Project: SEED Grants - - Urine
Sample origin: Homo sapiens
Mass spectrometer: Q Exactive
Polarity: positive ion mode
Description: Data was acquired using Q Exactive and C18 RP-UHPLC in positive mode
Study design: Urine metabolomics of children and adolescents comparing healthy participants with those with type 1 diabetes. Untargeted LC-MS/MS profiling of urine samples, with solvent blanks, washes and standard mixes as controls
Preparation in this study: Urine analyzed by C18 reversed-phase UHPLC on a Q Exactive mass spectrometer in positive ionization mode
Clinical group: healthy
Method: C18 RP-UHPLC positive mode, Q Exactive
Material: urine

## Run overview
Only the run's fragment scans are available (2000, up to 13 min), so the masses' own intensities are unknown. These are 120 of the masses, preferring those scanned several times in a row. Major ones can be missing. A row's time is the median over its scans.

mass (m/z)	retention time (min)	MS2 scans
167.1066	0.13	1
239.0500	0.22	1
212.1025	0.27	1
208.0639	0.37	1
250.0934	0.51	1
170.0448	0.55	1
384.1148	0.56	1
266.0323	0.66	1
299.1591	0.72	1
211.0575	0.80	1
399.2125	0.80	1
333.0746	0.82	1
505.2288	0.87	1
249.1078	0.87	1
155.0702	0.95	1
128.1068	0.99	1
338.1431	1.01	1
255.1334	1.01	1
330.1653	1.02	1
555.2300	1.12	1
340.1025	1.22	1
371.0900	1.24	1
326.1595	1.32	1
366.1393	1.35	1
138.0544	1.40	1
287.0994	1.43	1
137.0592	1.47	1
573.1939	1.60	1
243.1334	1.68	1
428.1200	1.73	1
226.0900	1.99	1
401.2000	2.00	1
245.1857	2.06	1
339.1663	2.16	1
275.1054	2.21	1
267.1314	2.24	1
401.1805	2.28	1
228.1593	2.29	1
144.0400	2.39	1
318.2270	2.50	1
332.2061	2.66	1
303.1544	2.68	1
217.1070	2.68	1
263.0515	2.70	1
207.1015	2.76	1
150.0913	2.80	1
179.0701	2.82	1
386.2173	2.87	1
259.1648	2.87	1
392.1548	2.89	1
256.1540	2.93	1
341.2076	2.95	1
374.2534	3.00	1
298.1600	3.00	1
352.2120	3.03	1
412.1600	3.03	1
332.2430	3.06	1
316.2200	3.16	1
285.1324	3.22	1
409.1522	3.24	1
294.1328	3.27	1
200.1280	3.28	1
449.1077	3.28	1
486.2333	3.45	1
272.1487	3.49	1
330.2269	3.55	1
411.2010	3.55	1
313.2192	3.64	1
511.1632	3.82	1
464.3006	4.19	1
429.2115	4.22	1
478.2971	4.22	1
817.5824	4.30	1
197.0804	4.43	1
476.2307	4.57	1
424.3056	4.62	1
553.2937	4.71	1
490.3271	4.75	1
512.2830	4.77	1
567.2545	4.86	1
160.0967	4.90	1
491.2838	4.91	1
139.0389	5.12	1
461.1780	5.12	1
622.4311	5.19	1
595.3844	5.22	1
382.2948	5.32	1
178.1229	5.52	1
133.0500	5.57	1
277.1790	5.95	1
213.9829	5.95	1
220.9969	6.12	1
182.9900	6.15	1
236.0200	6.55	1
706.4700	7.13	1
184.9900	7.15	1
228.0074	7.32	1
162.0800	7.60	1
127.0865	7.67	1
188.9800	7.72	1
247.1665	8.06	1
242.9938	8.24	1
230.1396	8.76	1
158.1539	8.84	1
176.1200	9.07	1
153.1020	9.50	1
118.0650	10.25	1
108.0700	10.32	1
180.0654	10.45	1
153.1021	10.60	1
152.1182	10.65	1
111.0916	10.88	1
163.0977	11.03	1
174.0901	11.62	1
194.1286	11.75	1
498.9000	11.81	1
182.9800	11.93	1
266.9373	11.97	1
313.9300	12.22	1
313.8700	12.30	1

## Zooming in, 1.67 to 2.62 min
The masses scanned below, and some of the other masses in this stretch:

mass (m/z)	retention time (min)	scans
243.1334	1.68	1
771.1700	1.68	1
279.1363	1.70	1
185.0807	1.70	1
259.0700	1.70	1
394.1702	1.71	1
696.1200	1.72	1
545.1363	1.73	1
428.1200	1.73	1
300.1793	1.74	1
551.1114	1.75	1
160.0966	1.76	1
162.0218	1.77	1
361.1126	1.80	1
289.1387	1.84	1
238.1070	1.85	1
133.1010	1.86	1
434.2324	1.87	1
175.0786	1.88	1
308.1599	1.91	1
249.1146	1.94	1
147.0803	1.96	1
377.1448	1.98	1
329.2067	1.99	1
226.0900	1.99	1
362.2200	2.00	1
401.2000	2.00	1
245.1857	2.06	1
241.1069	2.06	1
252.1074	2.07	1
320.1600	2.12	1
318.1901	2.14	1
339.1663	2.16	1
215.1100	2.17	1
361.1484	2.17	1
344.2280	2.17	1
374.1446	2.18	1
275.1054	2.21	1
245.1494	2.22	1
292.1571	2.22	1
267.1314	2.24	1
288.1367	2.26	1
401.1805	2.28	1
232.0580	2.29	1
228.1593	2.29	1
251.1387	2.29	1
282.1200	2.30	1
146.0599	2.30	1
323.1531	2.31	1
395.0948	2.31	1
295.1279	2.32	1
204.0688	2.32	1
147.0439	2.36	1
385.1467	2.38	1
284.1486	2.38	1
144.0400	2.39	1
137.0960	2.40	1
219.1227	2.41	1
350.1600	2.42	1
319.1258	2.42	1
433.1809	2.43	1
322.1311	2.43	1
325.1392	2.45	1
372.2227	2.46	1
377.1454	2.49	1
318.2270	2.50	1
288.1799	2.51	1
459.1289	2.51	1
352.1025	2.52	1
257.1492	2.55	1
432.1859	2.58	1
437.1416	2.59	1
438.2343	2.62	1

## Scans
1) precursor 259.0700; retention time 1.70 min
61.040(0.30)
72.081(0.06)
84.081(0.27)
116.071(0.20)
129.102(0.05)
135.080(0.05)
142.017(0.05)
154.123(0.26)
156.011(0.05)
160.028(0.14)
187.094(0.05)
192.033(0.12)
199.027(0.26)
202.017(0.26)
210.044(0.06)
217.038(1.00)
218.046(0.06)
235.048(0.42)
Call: Fragments with one fitting formula: 116.071 C5H10NO2+, 84.081 C5H10N+, 72.081 C4H10N+. Often a marker: 84.081 (lysine or pipecolate immonium); isomers are possible. No formula scored well. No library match.

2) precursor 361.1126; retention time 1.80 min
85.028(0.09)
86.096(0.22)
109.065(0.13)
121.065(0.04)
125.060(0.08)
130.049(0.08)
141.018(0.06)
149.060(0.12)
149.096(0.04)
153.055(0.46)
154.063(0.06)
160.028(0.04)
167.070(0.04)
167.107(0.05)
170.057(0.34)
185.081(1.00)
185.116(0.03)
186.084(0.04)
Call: Losses from the precursor: C6H8O6 to 185.081. Fragments with one fitting formula: 167.107 C10H15O2+, 153.055 C8H9O3+, 130.049 C5H8NO3+, 125.060 C7H9O2+, 109.065 C7H9O+, 86.096 C5H12N+, 85.028 C4H5O2+. Often a marker: 86.096 (leucine or isoleucine immonium); isomers are possible. No formula scored well. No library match.

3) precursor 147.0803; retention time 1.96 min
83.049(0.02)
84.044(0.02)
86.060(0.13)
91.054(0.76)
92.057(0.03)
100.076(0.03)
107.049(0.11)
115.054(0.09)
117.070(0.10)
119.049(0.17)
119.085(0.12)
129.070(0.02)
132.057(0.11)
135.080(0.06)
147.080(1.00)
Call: Best ion formula, uncertain: C10H11O+. Possibly formed in the source.
Assigned peaks:
147.080: C10H11O+ precursor
132.057: C9H8O+•
119.085: C9H11+
119.049: C8H7O+
117.070: C9H9+
115.054: C9H7+
107.049: C7H7O+
91.054: C7H7+

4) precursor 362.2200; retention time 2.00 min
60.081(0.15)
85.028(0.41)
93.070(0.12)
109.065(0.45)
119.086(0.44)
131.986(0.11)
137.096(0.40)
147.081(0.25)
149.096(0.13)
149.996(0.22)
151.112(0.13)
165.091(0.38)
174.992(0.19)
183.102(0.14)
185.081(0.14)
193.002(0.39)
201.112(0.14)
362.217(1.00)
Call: Fragments with one fitting formula: 151.112 C10H15O+, 137.096 C9H13O+, 119.086 C9H11+, 109.065 C7H9O+, 93.070 C7H9+, 85.028 C4H5O2+, 60.081 C3H10N+. Often a marker: 85.028 (the acylcarnitine marker); isomers are possible. No formula scored well. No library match.

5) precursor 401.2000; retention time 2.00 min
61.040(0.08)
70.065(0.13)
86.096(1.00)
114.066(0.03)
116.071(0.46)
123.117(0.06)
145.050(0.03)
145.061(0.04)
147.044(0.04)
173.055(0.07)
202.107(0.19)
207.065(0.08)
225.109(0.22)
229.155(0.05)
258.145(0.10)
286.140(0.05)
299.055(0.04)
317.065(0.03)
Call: C17H29N4O7+; most likely C17H28N4O7 as [M+H]+. No structure assigned. Likely class: Carboxylic acids and derivatives.
Assigned peaks:
286.140: C12H20N3O5+
258.145: C11H20N3O4+
229.155: C11H21N2O3+
225.109: C7H17N2O6+
207.065: C11H11O4+
202.107: C9H16NO4+
173.055: C6H9N2O4+
147.044: C9H7O2+
123.117: C9H15+
116.071: C5H10NO2+
86.096: C5H12N+
70.065: C4H8N+

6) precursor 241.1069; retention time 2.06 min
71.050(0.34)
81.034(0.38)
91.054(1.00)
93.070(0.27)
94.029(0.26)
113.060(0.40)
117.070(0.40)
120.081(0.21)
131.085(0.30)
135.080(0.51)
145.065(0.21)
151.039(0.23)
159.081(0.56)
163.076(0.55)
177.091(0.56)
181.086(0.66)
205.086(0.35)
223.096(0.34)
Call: Formula only (level 4): ion C12H17O5+; adduct uncertain.
Assigned peaks:
223.096: C12H15O4+
205.086: C12H13O3+
181.086: C10H13O3+
177.091: C11H13O2+
163.076: C10H11O2+
159.081: C11H11O+
151.039: C8H7O3+
145.065: C10H9O+
135.080: C9H11O+
131.085: C10H11+
117.070: C9H9+
113.060: C6H9O2+
93.070: C7H9+
91.054: C7H7+
81.034: C5H5O+
71.050: C4H7O+

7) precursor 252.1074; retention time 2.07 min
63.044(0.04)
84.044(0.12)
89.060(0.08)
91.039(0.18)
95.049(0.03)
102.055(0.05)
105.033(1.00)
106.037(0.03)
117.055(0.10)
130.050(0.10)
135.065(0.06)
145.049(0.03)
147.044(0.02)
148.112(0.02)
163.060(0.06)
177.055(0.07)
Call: Composition C9H18NO7+; not identified further.
Assigned peaks:
163.060: C6H11O5+
135.065: C5H11O4+
130.050: C5H8NO3+
117.055: C5H9O3+
105.033: C7H5O+
102.055: C4H8NO2+
91.039: C3H7O3+
89.060: C4H9O2+
84.044: C4H6NO+
63.044: C2H7O2+

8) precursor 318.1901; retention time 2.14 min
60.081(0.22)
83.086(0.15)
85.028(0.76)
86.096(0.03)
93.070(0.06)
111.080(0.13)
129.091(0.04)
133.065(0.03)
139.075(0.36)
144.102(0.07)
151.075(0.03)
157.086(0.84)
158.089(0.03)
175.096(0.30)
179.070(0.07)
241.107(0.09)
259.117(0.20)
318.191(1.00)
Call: A weak lead: CAR 8:1;O2, C15H27NO6, [M+H]+.
Assigned peaks:
318.191: C15H28NO6+ precursor
259.117: C12H19O6+
241.107: C12H17O5+
175.096: C8H15O4+
157.086: C8H13O3+
144.102: C7H14NO2+
139.075: C8H11O2+
129.091: C7H13O2+
111.080: C7H11O+
93.070: C7H9+
85.028: C4H5O2+
83.086: C6H11+
60.081: C3H10N+

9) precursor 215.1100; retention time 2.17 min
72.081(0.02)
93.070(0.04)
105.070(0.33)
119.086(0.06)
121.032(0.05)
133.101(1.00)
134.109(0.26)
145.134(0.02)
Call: Candidate ion formulas, none certain: C11H19O2S+, score 0.82. If C11H19O2S+: peaks explained: 133.101 C10H13+, 121.032 C4H9O2S+, 119.086 C9H11+, 105.070 C8H9+. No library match.

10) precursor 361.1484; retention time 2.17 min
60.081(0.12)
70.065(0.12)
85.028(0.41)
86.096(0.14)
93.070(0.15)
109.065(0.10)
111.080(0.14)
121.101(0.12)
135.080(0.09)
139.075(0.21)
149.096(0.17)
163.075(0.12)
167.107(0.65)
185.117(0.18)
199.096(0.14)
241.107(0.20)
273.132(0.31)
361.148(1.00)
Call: Losses from the precursor: C6H10O5 to 199.096, C6H8O6 to 185.117. Fragments with one fitting formula: 149.096 C10H13O+, 135.080 C9H11O+, 121.101 C9H13+, 111.080 C7H11O+, 109.065 C7H9O+, 93.070 C7H9+, 86.096 C5H12N+, 85.028 C4H5O2+, 70.065 C4H8N+, 60.081 C3H10N+. Often a marker: 86.096 (leucine or isoleucine immonium), 85.028 (the acylcarnitine marker), 70.065 (proline immonium); isomers are possible. No formula scored well. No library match.

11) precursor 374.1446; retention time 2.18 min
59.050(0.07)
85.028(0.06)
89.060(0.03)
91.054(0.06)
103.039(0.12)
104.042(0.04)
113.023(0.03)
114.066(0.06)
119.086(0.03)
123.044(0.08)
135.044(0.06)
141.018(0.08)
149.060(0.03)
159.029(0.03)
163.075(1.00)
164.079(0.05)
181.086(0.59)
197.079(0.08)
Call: C16H24NO9+; most likely C16H20O9 as [M+NH4]+. No structure assigned. Likely class: Organooxygen compounds.
Assigned peaks:
181.086: C10H13O3+
163.075: C10H11O2+
141.018: C6H5O4+
135.044: C8H7O2+
123.044: C7H7O2+
103.039: C4H7O3+
91.054: C7H7+
85.028: C4H5O2+
59.050: C3H7O+

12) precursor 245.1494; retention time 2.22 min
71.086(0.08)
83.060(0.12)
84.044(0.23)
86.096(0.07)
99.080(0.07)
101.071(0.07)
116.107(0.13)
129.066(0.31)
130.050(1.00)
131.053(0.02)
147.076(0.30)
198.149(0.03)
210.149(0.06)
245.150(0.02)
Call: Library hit: CCCCCC(=O)NC(CCC(N)=O)C(=O)O; C11H20N2O4; [M+H]+.
Assigned peaks:
245.150: C11H21N2O4+ precursor
147.076: C5H11N2O3+
130.050: C5H8NO3+
129.066: C5H9N2O2+
116.107: C6H14NO+
101.071: C4H9N2O+
99.080: C6H11O+
84.044: C4H6NO+
83.060: C4H7N2+
71.086: C5H11+

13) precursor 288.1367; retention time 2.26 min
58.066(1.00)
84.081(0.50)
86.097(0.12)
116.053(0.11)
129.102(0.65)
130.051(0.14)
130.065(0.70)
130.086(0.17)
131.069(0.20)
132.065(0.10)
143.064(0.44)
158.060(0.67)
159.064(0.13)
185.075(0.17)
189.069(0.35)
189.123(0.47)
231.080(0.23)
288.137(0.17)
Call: Fragments with one fitting formula: 132.065 C5H10NO3+, 130.065 C9H8N+, 130.051 C5H8NO3+, 129.102 C6H13N2O+, 86.097 C5H12N+, 84.081 C5H10N+, 58.066 C3H8N+. Often a marker: 130.065 (indole methylene), 84.081 (lysine or pipecolate immonium); isomers are possible. Candidate ion formulas, none certain: C12H22N3O3S+, score 0.15. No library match.

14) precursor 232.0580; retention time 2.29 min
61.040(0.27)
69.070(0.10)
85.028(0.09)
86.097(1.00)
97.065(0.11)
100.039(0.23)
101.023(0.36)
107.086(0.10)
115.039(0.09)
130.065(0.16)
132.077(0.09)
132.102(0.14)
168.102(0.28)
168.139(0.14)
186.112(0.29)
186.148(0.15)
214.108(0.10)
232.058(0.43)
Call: Fragments with one fitting formula: 130.065 C9H8N+, 115.039 C5H7O3+, 107.086 C8H11+, 101.023 C4H5O3+, 100.039 C4H6NO2+, 97.065 C6H9O+, 85.028 C4H5O2+, 69.070 C5H9+. Often a marker: 130.065 (indole methylene); isomers are possible. Candidate ion formulas, none certain: C5H15NO7P+, score 0.12. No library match.

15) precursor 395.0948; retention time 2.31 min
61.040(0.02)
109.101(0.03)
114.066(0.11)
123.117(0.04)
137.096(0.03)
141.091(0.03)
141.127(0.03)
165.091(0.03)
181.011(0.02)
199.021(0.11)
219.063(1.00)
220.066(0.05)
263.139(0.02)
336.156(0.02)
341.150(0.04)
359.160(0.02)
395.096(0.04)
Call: C16H20NaO10+; most likely C16H20O10 as [M+Na]+. No structure assigned. Likely class: Organooxygen compounds.
Assigned peaks:
395.096: C16H20NaO10+ precursor
219.063: C10H12NaO4+
199.021: C6H8NaO6+

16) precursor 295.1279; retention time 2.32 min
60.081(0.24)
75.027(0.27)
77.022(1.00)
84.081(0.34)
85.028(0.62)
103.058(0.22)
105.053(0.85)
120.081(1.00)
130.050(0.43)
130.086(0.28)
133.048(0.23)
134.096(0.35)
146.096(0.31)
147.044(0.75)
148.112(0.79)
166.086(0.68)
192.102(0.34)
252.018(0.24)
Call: Best ion formula, uncertain: C14H19N2O5+. This scan alone may not settle the call.
Assigned peaks:
192.102: C11H14NO2+
166.086: C9H12NO2+
148.112: C10H14N+
147.044: C9H7O2+
146.096: C10H12N+
134.096: C9H12N+
130.086: C6H12NO2+
130.050: C5H8NO3+
120.081: C8H10N+
85.028: C4H5O2+
84.081: C5H10N+
60.081: C3H10N+
Candidates for C14H18N2O5 [M+H]+, with the chance of each:
Glutamylphenylalanine, NC(CCC(=O)NC(Cc1ccccc1)C(=O)O)C(=O)O (23%)
NC(=O)CCC(NC(Cc1ccccc1)C(=O)O)C(=O)O (8%)
something else (69%)

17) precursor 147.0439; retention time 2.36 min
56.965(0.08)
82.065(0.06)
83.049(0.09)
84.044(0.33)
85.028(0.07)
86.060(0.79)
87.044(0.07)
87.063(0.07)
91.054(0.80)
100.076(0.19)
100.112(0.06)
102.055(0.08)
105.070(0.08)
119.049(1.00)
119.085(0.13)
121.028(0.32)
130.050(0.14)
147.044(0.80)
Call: Composition C9H7O2+; not identified further.
Assigned peaks:
147.044: C9H7O2+ precursor
121.028: C7H5O2+
119.049: C8H7O+
91.054: C7H7+

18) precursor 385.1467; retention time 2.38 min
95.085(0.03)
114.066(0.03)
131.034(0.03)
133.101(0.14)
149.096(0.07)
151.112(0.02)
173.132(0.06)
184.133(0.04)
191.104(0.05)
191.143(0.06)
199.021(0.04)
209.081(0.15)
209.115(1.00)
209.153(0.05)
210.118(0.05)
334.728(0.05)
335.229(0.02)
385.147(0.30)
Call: C16H26NaO9+; most likely C16H26O9 as [M+Na]+. No structure assigned.
Assigned peaks:
385.147: C16H26NaO9+ precursor
209.153: C13H21O2+
209.115: C10H18NaO3+
209.081: C11H13O4+
199.021: C6H8NaO6+
191.143: C13H19O+
191.104: C10H16NaO2+
173.132: C13H17+
149.096: C10H13O+
133.101: C10H13+

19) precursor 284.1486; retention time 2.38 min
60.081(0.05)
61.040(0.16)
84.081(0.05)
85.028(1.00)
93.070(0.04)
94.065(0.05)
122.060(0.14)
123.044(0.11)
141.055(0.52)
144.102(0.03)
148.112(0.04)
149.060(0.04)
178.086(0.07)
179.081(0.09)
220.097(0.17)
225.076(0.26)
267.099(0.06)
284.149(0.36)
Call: Composition C14H22NO5+; not identified further. This ion alone may not settle the call.
Assigned peaks:
284.149: C14H22NO5+ precursor
225.076: C11H13O5+
220.097: C12H14NO3+
178.086: C10H12NO2+
141.055: C7H9O3+
123.044: C7H7O2+
122.060: C7H8NO+
94.065: C6H8N+
85.028: C4H5O2+
84.081: C5H10N+
60.081: C3H10N+

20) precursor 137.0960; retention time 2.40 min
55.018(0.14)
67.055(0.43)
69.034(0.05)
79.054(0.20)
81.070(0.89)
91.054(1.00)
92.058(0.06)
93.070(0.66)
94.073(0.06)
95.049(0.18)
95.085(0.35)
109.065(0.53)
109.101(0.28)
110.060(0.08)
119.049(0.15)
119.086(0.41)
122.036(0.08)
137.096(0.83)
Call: Composition C9H13O+; not identified further.
Assigned peaks:
137.096: C9H13O+ precursor
119.086: C9H11+
109.101: C8H13+
109.065: C7H9O+
95.085: C7H11+
95.049: C6H7O+
93.070: C7H9+
91.054: C7H7+
81.070: C6H9+
79.054: C6H7+
69.034: C4H5O+
67.055: C5H7+
55.018: C3H3O+

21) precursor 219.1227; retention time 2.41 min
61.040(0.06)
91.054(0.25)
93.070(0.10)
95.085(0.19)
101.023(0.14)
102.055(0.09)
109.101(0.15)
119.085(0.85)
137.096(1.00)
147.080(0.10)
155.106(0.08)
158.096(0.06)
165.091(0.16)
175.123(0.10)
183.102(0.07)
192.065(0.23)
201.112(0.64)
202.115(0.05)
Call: C10H19O5+; most likely C10H18O5 as [M+H]+. No structure assigned. Likely class: Hydroxy acids and derivatives.
Assigned peaks:
201.112: C10H17O4+
183.102: C10H15O3+
165.091: C10H13O2+
155.106: C9H15O2+
147.080: C10H11O+
137.096: C9H13O+
119.085: C9H11+
109.101: C8H13+
101.023: C4H5O3+
95.085: C7H11+
93.070: C7H9+
91.054: C7H7+

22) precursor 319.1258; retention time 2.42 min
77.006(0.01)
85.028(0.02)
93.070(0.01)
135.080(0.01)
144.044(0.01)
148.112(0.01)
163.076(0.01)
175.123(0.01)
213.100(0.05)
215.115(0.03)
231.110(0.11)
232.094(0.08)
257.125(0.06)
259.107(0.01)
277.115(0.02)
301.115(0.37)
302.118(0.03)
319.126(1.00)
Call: C14H20N2NaO5+; most likely C14H20N2O5 as [M+Na]+. No structure assigned.
Assigned peaks:
319.126: C14H20N2NaO5+ precursor
301.115: C14H18N2NaO4+
277.115: C12H18N2NaO4+
257.125: C13H18N2NaO2+
232.094: C11H15NNaO3+
231.110: C11H16N2NaO2+
215.115: C11H16N2NaO+
213.100: C11H14N2NaO+
85.028: C4H5O2+
Candidates for C14H20N2O5 [M+Na]+, with the chance of each:
CC(=O)NC(CCCCn1c(C=O)ccc1CO)C(=O)O (in silico) (20%)
CC=CC1CC(C(=O)O)N2C(=O)CC(O)C(NC(C)=O)C12 (7%)
something else (73%)

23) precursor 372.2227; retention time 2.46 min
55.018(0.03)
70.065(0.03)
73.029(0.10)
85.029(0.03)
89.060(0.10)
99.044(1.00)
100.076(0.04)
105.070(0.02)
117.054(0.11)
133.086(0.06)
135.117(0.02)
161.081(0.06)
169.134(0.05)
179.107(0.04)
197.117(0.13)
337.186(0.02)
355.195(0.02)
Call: C15H34NO9+; most likely C15H30O9 as [M+NH4]+. No structure assigned. Likely class: Carboxylic acids and derivatives.
Assigned peaks:
197.117: C11H17O3+
161.081: C7H13O4+
133.086: C6H13O3+
117.054: C5H9O3+
99.044: C5H7O2+
89.060: C4H9O2+
73.029: C3H5O2+

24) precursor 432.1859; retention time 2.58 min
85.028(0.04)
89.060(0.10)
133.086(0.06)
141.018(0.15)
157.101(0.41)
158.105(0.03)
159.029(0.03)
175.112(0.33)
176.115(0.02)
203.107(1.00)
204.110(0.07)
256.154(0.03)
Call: C19H30NO10+; most likely C19H26O10 as [M+NH4]+. No structure assigned.
Assigned peaks:
203.107: C13H15O2+
175.112: C12H15O+
157.101: C12H13+
141.018: C6H5O4+
133.086: C6H13O3+
89.060: C4H9O2+

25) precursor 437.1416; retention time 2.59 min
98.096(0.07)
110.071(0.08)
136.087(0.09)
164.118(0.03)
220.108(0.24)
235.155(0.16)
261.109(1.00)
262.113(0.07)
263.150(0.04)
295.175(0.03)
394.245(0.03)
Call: Appears at about the same time as scan 24, and the two masses fit one molecule, C19H26O10, as [M+NH4]+ there and [M+Na]+ here. That would make the ion C19H26NaO10+.
Assigned peaks:
263.150: C12H23O6+
261.109: C13H18NaO4+

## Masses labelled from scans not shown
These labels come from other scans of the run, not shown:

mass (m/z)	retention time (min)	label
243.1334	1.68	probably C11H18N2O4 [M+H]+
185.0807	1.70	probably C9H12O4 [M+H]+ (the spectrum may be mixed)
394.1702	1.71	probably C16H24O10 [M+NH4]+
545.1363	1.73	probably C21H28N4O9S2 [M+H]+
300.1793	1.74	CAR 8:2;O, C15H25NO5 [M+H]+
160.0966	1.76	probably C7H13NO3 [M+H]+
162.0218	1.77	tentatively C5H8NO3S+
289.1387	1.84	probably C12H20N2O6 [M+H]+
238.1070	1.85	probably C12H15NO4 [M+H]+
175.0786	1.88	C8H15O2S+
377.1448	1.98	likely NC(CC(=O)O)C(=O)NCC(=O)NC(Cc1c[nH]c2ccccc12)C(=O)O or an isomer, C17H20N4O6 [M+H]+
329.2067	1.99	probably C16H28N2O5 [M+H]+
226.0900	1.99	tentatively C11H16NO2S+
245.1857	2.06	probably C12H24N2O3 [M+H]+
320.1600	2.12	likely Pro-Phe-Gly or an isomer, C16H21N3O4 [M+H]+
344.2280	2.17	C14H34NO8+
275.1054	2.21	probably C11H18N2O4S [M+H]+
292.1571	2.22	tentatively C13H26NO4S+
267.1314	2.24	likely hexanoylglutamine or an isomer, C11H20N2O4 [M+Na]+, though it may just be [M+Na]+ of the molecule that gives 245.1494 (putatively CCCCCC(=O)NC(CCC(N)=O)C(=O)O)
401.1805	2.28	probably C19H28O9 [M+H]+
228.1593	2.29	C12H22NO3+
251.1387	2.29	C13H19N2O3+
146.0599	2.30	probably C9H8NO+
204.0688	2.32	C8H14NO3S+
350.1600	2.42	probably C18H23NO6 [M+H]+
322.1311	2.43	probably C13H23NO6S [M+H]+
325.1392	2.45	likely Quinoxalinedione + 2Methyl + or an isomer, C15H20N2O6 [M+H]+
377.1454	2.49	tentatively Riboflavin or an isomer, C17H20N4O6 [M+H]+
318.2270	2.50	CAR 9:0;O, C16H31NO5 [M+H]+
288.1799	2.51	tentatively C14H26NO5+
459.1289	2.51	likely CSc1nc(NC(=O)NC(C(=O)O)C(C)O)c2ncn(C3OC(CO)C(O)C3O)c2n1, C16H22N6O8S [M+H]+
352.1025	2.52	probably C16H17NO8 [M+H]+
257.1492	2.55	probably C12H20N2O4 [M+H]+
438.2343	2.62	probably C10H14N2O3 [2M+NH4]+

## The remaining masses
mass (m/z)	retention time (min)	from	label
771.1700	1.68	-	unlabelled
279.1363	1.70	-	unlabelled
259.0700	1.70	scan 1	unlabelled
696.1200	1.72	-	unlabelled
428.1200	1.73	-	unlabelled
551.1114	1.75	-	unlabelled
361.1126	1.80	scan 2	unlabelled
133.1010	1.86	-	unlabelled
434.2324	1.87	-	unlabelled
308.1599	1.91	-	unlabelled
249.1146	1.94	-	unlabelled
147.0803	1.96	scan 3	tentatively C10H11O+
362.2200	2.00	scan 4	unlabelled
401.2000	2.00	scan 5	probably C17H28N4O7 [M+H]+
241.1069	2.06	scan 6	C12H17O5+
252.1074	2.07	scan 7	C9H18NO7+
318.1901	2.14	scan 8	tentatively CAR 8:1;O2, C15H27NO6 [M+H]+
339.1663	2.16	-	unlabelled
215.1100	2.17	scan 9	unlabelled
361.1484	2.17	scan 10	unlabelled
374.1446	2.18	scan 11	probably C16H20O9 [M+NH4]+
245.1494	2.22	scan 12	putatively CCCCCC(=O)NC(CCC(N)=O)C(=O)O, C11H20N2O4 [M+H]+
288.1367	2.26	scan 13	unlabelled
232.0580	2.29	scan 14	unlabelled
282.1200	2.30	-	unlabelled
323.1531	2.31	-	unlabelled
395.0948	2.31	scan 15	probably C16H20O10 [M+Na]+
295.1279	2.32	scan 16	tentatively C14H19N2O5+
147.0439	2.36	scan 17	C9H7O2+
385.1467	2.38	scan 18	probably C16H26O9 [M+Na]+
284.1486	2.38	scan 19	probably C14H22NO5+
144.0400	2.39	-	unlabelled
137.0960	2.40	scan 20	C9H13O+
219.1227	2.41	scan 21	probably C10H18O5 [M+H]+
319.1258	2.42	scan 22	probably C14H20N2O5 [M+Na]+
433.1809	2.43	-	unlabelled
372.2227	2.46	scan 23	probably C15H30O9 [M+NH4]+
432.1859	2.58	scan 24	probably C19H26O10 [M+NH4]+
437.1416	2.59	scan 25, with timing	probably [M+Na]+ of the molecule that gives 432.1859 (C19H26O10)

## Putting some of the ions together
- At 2.58 min, 2 masses probably come from one molecule, C19H26O10: 432.1859 [M+NH4]+ and 437.1416 [M+Na]+.